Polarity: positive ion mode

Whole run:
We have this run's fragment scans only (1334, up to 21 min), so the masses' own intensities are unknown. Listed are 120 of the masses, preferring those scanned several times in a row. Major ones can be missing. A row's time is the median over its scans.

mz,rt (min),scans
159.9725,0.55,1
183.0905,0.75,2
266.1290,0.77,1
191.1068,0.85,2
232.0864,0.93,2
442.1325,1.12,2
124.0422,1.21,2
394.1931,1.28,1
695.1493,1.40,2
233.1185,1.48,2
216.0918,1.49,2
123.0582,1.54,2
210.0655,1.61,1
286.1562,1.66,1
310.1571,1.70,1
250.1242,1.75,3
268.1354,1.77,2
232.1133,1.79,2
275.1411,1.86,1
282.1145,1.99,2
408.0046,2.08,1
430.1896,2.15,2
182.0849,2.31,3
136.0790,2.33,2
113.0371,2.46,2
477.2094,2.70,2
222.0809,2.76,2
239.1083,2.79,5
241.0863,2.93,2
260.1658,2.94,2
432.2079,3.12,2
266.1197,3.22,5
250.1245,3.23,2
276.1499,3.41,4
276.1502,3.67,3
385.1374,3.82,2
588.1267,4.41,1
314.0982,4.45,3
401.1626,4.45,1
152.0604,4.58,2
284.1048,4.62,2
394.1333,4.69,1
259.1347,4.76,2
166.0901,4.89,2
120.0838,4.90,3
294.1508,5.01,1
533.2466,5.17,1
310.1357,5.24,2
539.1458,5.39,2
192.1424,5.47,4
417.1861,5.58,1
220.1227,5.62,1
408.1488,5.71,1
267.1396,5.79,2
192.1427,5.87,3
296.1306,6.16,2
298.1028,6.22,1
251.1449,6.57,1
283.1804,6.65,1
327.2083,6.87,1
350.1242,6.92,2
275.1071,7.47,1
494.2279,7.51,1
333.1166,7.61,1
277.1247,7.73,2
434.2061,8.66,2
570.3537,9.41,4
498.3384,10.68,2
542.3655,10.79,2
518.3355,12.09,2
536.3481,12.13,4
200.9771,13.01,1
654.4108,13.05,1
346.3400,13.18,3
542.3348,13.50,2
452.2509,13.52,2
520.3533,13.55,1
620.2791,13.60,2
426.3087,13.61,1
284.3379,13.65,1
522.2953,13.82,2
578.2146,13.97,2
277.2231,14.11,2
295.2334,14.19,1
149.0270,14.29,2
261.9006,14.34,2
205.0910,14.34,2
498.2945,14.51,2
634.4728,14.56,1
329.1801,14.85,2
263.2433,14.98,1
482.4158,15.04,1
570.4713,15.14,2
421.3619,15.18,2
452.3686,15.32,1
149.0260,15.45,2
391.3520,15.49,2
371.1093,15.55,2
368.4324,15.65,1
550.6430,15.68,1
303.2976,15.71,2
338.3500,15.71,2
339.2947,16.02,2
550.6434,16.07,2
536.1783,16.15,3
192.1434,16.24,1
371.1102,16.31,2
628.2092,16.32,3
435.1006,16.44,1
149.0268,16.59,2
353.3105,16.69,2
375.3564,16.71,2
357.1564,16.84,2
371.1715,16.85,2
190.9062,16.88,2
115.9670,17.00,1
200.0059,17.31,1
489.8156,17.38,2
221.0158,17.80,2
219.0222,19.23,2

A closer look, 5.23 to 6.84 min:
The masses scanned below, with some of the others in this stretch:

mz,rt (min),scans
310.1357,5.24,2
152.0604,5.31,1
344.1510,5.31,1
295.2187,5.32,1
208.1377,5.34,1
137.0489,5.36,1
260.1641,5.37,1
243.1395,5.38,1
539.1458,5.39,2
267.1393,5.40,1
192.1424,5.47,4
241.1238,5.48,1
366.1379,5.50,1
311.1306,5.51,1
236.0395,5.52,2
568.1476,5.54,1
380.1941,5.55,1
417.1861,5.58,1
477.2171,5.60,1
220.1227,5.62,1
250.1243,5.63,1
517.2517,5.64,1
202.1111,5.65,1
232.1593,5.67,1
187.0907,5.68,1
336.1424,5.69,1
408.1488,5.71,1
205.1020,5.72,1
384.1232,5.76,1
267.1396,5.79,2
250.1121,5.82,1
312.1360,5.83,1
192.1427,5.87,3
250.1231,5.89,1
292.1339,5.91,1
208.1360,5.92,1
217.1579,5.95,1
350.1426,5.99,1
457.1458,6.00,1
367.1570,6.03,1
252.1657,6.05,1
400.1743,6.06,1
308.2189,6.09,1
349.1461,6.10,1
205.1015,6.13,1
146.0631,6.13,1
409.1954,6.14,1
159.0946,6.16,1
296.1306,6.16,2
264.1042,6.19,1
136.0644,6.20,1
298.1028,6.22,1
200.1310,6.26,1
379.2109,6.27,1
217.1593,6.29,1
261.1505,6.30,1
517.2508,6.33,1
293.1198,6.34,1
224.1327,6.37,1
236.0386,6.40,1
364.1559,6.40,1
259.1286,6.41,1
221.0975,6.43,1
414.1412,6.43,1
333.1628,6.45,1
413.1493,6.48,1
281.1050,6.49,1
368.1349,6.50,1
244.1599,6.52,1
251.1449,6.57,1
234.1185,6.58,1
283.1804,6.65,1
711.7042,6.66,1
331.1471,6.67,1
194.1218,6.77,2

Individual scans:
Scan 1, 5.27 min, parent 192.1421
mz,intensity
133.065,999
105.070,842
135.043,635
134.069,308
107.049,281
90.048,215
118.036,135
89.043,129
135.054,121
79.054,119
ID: Tentative composition C12H18NO+. A better scan would help confirm this. Confidence 0.80.

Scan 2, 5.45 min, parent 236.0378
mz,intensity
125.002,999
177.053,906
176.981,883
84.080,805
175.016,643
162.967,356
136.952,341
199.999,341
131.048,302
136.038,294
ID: Not annotated.

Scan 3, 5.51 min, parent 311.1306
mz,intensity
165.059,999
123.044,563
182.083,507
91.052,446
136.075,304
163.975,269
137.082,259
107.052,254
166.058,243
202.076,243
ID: Tentative formulas, best first: C11H23N2O6S+ 0.09.

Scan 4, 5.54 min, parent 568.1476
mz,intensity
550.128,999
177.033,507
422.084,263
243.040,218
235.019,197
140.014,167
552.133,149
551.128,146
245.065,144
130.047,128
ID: Mass differences fit H2O to 550.128, C6H10O4 to 422.084. Tentative formulas, best first: C28H26NO12+ 0.11; C26H27NNaO12+ 0.09; C32H26NO7S+ 0.09.

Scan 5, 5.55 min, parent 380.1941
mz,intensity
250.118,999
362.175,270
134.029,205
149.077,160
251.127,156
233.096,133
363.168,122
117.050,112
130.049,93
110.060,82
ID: Mass differences fit NH3 to 363.168.

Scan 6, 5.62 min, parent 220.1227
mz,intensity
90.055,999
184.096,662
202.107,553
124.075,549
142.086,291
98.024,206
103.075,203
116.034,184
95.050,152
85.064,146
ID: Assigned ions: 184.096 C9H14NO3+, 90.055 C3H8NO2+. Tentatively pantothenic acid, CC(C)(CO)C(O)C(=O)NCCC(=O)O or a related isomer (C9H17NO5, [M+H]+). Confidence 0.53.
Structure candidates for C9H17NO5 [M+H]+, most likely first: pantothenic acid, CC(C)(CO)C(O)C(=O)NCCC(=O)O, p=26%; none of these, p=74%

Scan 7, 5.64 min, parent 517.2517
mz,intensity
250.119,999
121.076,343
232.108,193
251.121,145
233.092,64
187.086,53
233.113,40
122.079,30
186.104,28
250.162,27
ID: Fragment formulas: 233.092 C10H12F3N2O+, 187.086 C11H11N2O+. C32H32F3N2O+ fits the precursor's mass; [M+H]+ of C32H31F3N2O. Structure not assigned.

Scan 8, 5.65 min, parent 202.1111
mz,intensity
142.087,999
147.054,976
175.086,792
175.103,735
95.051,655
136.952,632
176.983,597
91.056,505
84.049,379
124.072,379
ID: Mass differences fit C2H4O2 to 142.087. Tentative composition C9H16NO4+. This ion alone may not settle the call. Some main peaks are unassigned, so the spectrum may be mixed.

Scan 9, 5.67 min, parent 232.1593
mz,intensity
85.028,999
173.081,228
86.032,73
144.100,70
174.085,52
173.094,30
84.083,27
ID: Fragments: 173.081 C8H13O4+, 85.028 C4H5O2+. Composition C11H22NO4+; not identified further. Confidence 1.00.

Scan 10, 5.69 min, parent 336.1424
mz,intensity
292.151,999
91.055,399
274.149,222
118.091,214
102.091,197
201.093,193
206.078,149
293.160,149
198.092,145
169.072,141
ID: Mass differences fit CO2 to 292.151. Tentative formulas, best first: C14H27NO4PS+ 0.09.

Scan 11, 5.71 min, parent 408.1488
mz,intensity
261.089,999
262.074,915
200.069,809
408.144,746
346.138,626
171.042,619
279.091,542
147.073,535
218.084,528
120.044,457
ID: Tentative formulas, best first: C20H26NO6S+ 0.11.

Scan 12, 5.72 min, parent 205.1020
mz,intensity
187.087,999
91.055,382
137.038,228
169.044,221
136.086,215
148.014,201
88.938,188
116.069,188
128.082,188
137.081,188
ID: Mass differences fit C5H8 to 137.038.

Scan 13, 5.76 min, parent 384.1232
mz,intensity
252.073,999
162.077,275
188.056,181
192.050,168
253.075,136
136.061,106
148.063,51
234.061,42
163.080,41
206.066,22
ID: [M+H]+ of C14H17N5O8: S-N6-succinyladenosine, O=C(O)CC(Nc1ncnc2c1ncn2C1OC(CO)C(O)C1O)C(=O)O. Confidence 0.95.
Structure candidates for C14H17N5O8 [M+H]+, most likely first: S-N6-succinyladenosine, O=C(O)CC(Nc1ncnc2c1ncn2C1OC(CO)C(O)C1O)C(=O)O, p=95%; none of these, p=5%

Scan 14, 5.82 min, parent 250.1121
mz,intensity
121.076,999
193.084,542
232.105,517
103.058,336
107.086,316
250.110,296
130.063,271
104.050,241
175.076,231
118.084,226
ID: Mass differences fit C2H5NO2 to 175.076, C6H10O4 to 104.050. Fragments with one fitting formula: 107.086 C8H11+.

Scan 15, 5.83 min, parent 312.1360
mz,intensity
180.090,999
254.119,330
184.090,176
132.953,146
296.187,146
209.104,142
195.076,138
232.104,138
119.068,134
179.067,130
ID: Mass differences fit C5H8O4 to 180.090.

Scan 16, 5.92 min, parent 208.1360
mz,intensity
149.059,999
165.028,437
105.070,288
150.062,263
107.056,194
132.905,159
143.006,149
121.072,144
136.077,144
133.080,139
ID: Fragment formulas: 149.059 C9H9O2+, 136.077 C8H10NO+, 105.070 C8H9+. Tentative composition C12H18NO2+. Some main peaks are unassigned, so the spectrum may be mixed.

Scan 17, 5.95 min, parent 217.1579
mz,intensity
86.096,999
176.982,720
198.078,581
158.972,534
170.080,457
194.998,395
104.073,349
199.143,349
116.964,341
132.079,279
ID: Fragments with one fitting formula: 104.073 C4H10NO2+.

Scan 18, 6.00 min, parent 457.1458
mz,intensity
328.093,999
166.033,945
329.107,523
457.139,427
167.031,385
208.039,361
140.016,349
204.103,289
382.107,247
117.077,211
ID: Mass differences fit C2H5NO2 to 382.107. Assigned product ions: 167.031 C3H7N2O6+, 166.033 C8H8NOS+. [M+H]+ of C18H24N4O8S; probably acetaminophen glutathione conjugate, CC(=O)Nc1ccc(O)c(SCC(NC(=O)CCC(N)C(=O)O)C(=O)NCC(=O)O)c1 or a near isomer. Confidence 0.70.

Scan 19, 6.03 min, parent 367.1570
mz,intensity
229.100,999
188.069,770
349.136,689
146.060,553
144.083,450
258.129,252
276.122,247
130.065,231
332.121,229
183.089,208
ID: Peaks explained: 349.136 C17H21N2O6+, 276.122 C15H18NO4+, 229.100 C13H13N2O2+, 188.069 C11H10NO2+, 146.060 C9H8NO+, 144.083 C10H10N+. Tentatively 1-beta-D-Glucopyranosyl-L-tryptophan, NC(Cc1cn(C2OC(CO)C(O)C(O)C2O)c2ccccc12)C(=O)O or a related isomer (C17H22N2O7, [M+H]+). Confidence 0.70.
Structure candidates for C17H22N2O7 [M+H]+, most likely first: 1-beta-D-Glucopyranosyl-L-tryptophan, NC(Cc1cn(C2OC(CO)C(O)C(O)C2O)c2ccccc12)C(=O)O, p=18%; Tryptophan 2-C-mannoside, NC(Cc1c(C2OC(CO)C(O)C(O)C2O)[nH]c2ccccc12)C(=O)O, p=11%; none of these, p=71%

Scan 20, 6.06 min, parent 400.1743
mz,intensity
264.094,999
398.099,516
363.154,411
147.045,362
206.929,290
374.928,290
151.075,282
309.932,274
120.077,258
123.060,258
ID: Not annotated.

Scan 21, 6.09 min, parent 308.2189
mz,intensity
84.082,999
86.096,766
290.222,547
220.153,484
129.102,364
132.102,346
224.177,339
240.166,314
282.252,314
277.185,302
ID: Fragments with one fitting formula: 86.096 C5H12N+, 84.082 C5H10N+. Commonly read as 86.096 (leucine or isoleucine immonium), 84.082 (lysine or pipecolate immonium), though other structures fit.

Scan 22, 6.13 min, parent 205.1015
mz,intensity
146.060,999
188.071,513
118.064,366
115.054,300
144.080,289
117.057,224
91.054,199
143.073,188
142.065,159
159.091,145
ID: Peaks explained: 188.071 C11H10NO2+, 146.060 C9H8NO+. [M+H]+ of C11H12N2O2, probably Tryptophan, NC(Cc1c[nH]c2ccccc12)C(=O)O. Confidence 0.84.
Structure candidates for C11H12N2O2 [M+H]+, most likely first: Tryptophan, NC(Cc1c[nH]c2ccccc12)C(=O)O, p=84%; none of these, p=16%

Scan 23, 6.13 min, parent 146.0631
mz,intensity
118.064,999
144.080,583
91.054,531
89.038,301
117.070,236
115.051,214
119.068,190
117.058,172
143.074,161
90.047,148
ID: Fragment formulas: 118.064 C8H8N+, 91.054 C7H7+, 89.038 C7H5+. Composition C9H8NO+; not identified further. Possibly formed in the source. Confidence 1.00.

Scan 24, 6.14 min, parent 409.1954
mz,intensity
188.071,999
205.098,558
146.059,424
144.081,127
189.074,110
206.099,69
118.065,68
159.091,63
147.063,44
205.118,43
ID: Comes out with scan 22, and the two masses fit one molecule, C11H12N2O2, as [M+H]+ there and [2M+H]+ here. The ion is then C22H25N4O4+.

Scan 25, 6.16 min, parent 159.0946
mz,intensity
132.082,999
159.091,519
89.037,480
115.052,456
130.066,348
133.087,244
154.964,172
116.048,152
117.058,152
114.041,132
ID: Mass differences fit HCN to 132.082. Peaks explained: 132.082 C9H10N+, 89.037 C7H5+. Tentative composition C10H11N2+. Confidence 0.84.
Structure candidates for C10H10N2 [M+H]+, most likely first: 1,5-Naphthalenediamine, Nc1cccc2c(N)cccc12, p=7%; Nicotyrine, Cn1cccc1-c1cccnc1, p=3%; none of these, p=90%

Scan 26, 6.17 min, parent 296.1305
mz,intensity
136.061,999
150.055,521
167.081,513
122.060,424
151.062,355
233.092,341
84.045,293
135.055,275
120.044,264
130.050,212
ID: Peaks explained: 167.081 C8H11N2O2+, 150.055 C8H8NO2+, 136.061 C4H10NO4+, 122.060 C7H8NO+. C13H18N3O5+; most likely C13H17N3O5 as [M+H]+. No structure assigned. Confidence 0.94.
Structure candidates for C13H17N3O5 [M+H]+, most likely first: COC(=O)c1ccc(NNC(=O)CCC(N)C(=O)O)cc1 (in silico), p=19%; none of these, p=81%

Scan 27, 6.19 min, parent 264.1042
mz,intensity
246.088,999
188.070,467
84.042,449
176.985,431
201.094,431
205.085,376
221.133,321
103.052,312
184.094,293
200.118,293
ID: No annotation.

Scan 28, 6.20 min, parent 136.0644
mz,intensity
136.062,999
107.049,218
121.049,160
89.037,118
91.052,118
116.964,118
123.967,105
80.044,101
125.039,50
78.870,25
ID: Tentative composition C5H6N5+. A better scan would help confirm this.

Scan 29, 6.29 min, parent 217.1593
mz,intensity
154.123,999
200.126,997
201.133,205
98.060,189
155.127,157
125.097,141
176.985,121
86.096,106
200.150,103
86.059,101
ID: Tentative composition C10H21N2O3+. A better scan would help confirm this. Confidence 0.88.

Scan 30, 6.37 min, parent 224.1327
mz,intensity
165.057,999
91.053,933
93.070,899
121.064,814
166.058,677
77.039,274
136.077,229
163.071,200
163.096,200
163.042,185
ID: Mass differences fit C3H9N to 165.057. Composition C12H18NO3+; not identified further. A better scan would help confirm this. Confidence 0.97.

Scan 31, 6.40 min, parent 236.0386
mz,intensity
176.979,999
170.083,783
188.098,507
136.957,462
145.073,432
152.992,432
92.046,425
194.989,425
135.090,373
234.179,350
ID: Unknown.

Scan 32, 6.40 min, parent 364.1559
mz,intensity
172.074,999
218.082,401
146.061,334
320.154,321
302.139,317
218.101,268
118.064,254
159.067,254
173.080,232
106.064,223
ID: Tentative formulas, best first: C14H26N3O6S+ 0.24.

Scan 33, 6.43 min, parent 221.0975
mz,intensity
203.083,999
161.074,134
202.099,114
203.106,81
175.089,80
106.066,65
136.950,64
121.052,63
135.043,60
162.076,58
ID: Mass differences fit C2H4O2 to 161.074. Tentative formulas, best first: C8H17N2O3S+ 0.58; C9H18O4P+ 0.23. Top candidate: [M+H]+ of C8H16N2O3S. Assuming C8H17N2O3S+: assigned ions: 203.083 C8H15N2O2S+, 161.074 C6H13N2OS+.

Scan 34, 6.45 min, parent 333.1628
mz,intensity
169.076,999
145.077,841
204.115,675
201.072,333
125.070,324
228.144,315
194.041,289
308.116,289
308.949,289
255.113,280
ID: Mass differences fit C6H6 to 255.113, C5H7NO3 to 204.115.

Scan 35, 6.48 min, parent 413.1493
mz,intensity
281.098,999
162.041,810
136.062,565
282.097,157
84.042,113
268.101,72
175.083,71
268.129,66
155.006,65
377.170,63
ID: Tentatively N6-Threonylcarbamoyladenosine, CC(O)C(NC(=O)Nc1ncnc2c1ncn2C1OC(CO)C(O)C1O)C(=O)O or a related isomer (C15H20N6O8, [M+H]+). A better scan would help confirm this. Confidence 0.63.
Structure candidates for C15H20N6O8 [M+H]+, most likely first: N6-Threonylcarbamoyladenosine, CC(O)C(NC(=O)Nc1ncnc2c1ncn2C1OC(CO)C(O)C1O)C(=O)O, p=32%; CC(O)C(NC(=O)Nc1ncnc2c1ncn2C1(CO)OCC(O)C1O)C(=O)O, p=4%; CC(O)C(NC(=O)Nc1ncnc2c1ncn2C1(O)COC(CO)C1O)C(=O)O, p=3%; none of these, p=61%

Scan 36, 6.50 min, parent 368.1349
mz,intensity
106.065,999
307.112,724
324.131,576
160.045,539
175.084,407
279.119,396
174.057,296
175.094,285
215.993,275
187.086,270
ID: Unassigned.

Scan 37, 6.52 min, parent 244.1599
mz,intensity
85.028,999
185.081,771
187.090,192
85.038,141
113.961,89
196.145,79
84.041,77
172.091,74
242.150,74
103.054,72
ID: No annotation.

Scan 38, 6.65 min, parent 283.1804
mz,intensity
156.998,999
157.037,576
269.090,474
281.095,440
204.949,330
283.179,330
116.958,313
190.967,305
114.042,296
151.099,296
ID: No annotation.

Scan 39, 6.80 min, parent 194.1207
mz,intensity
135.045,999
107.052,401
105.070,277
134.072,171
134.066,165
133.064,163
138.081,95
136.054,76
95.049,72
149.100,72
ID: Mass differences fit C3H9N to 135.045. Assigned ions: 135.045 C8H7O2+, 133.064 C9H9O+, 105.070 C8H9+, 95.049 C6H7O+. Tentative composition C11H16NO2+. Confidence 0.87.

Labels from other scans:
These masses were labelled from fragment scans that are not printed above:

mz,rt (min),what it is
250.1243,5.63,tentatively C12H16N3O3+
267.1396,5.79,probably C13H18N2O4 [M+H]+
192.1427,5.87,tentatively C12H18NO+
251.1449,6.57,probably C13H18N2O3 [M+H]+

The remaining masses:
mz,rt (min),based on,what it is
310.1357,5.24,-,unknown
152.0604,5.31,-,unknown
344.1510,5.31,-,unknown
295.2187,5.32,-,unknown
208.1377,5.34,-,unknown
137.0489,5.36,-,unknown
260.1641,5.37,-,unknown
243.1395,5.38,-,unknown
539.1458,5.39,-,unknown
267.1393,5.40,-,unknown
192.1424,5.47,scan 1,tentatively C12H18NO+
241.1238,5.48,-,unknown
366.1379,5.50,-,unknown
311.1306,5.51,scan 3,unknown
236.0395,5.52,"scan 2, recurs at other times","unknown (perhaps background, or a peak's tail)"
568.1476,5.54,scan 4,unknown
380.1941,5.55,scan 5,unknown
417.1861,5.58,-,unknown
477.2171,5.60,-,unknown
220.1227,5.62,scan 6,"tentatively pantothenic acid or an isomer, C9H17NO5 [M+H]+"
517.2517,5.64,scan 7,probably C32H31F3N2O [M+H]+
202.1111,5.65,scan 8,tentatively C9H16NO4+ (the spectrum may be mixed)
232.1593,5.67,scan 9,C11H22NO4+
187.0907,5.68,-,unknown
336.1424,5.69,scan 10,unknown
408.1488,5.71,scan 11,unknown
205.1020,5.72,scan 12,unknown
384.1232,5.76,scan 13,"S-N6-succinyladenosine, C14H17N5O8 [M+H]+"
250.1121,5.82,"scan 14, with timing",probably [M+H-NH3]+ of the molecule that gives 267.1396 (C13H18N2O4)
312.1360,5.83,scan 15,unknown
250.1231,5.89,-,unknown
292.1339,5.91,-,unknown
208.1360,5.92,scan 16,tentatively C12H18NO2+ (the spectrum may be mixed)
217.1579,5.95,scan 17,unknown
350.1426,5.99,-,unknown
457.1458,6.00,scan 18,"likely acetaminophen glutathione conjugate or an isomer, C18H24N4O8S [M+H]+"
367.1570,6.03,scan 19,"tentatively 1-beta-D-Glucopyranosyl-L-tryptophan or an isomer, C17H22N2O7 [M+H]+"
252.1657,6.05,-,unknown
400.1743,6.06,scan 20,unknown
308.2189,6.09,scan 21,unknown
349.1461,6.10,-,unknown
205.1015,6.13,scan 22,"likely Tryptophan, C11H12N2O2 [M+H]+"
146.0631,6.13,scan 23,C9H8NO+
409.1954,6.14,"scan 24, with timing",probably [2M+H]+ of the molecule that gives 205.1015 (likely Tryptophan)
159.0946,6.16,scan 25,tentatively C10H11N2+
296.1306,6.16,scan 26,probably C13H17N3O5 [M+H]+
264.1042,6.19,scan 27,unknown
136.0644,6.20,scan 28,tentatively C5H6N5+
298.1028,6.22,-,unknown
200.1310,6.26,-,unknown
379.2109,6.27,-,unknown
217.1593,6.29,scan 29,tentatively C10H21N2O3+
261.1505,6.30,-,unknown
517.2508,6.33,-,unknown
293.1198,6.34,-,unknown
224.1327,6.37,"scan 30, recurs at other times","probably C12H18NO3+ (perhaps background, or a peak's tail)"
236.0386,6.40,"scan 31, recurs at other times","unknown (perhaps background, or a peak's tail)"
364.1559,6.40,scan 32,unknown
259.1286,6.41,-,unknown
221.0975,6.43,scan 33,unknown
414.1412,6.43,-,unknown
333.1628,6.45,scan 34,unknown
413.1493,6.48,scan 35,"tentatively N6-Threonylcarbamoyladenosine or an isomer, C15H20N6O8 [M+H]+"
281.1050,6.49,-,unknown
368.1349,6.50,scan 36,unknown
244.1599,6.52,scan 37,unknown
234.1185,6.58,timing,probably [M+H-NH3]+ of the molecule that gives 251.1449 (C13H18N2O3)
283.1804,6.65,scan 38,unknown
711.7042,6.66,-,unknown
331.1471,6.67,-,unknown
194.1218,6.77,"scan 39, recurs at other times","tentatively C11H16NO2+ (perhaps background, or a peak's tail)"

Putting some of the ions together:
- At 5.79 min, 2 masses probably come from one molecule, C13H18N2O4: 267.1396 [M+H]+ and 250.1121 [M+H-NH3]+.
- At 6.13 min, 2 masses probably come from one molecule, likely Tryptophan (C11H12N2O2): 205.1015 [M+H]+ and 409.1954 [2M+H]+.
- At 6.57 min, 2 masses probably come from one molecule, C13H18N2O3: 251.1449 [M+H]+ and 234.1185 [M+H-NH3]+.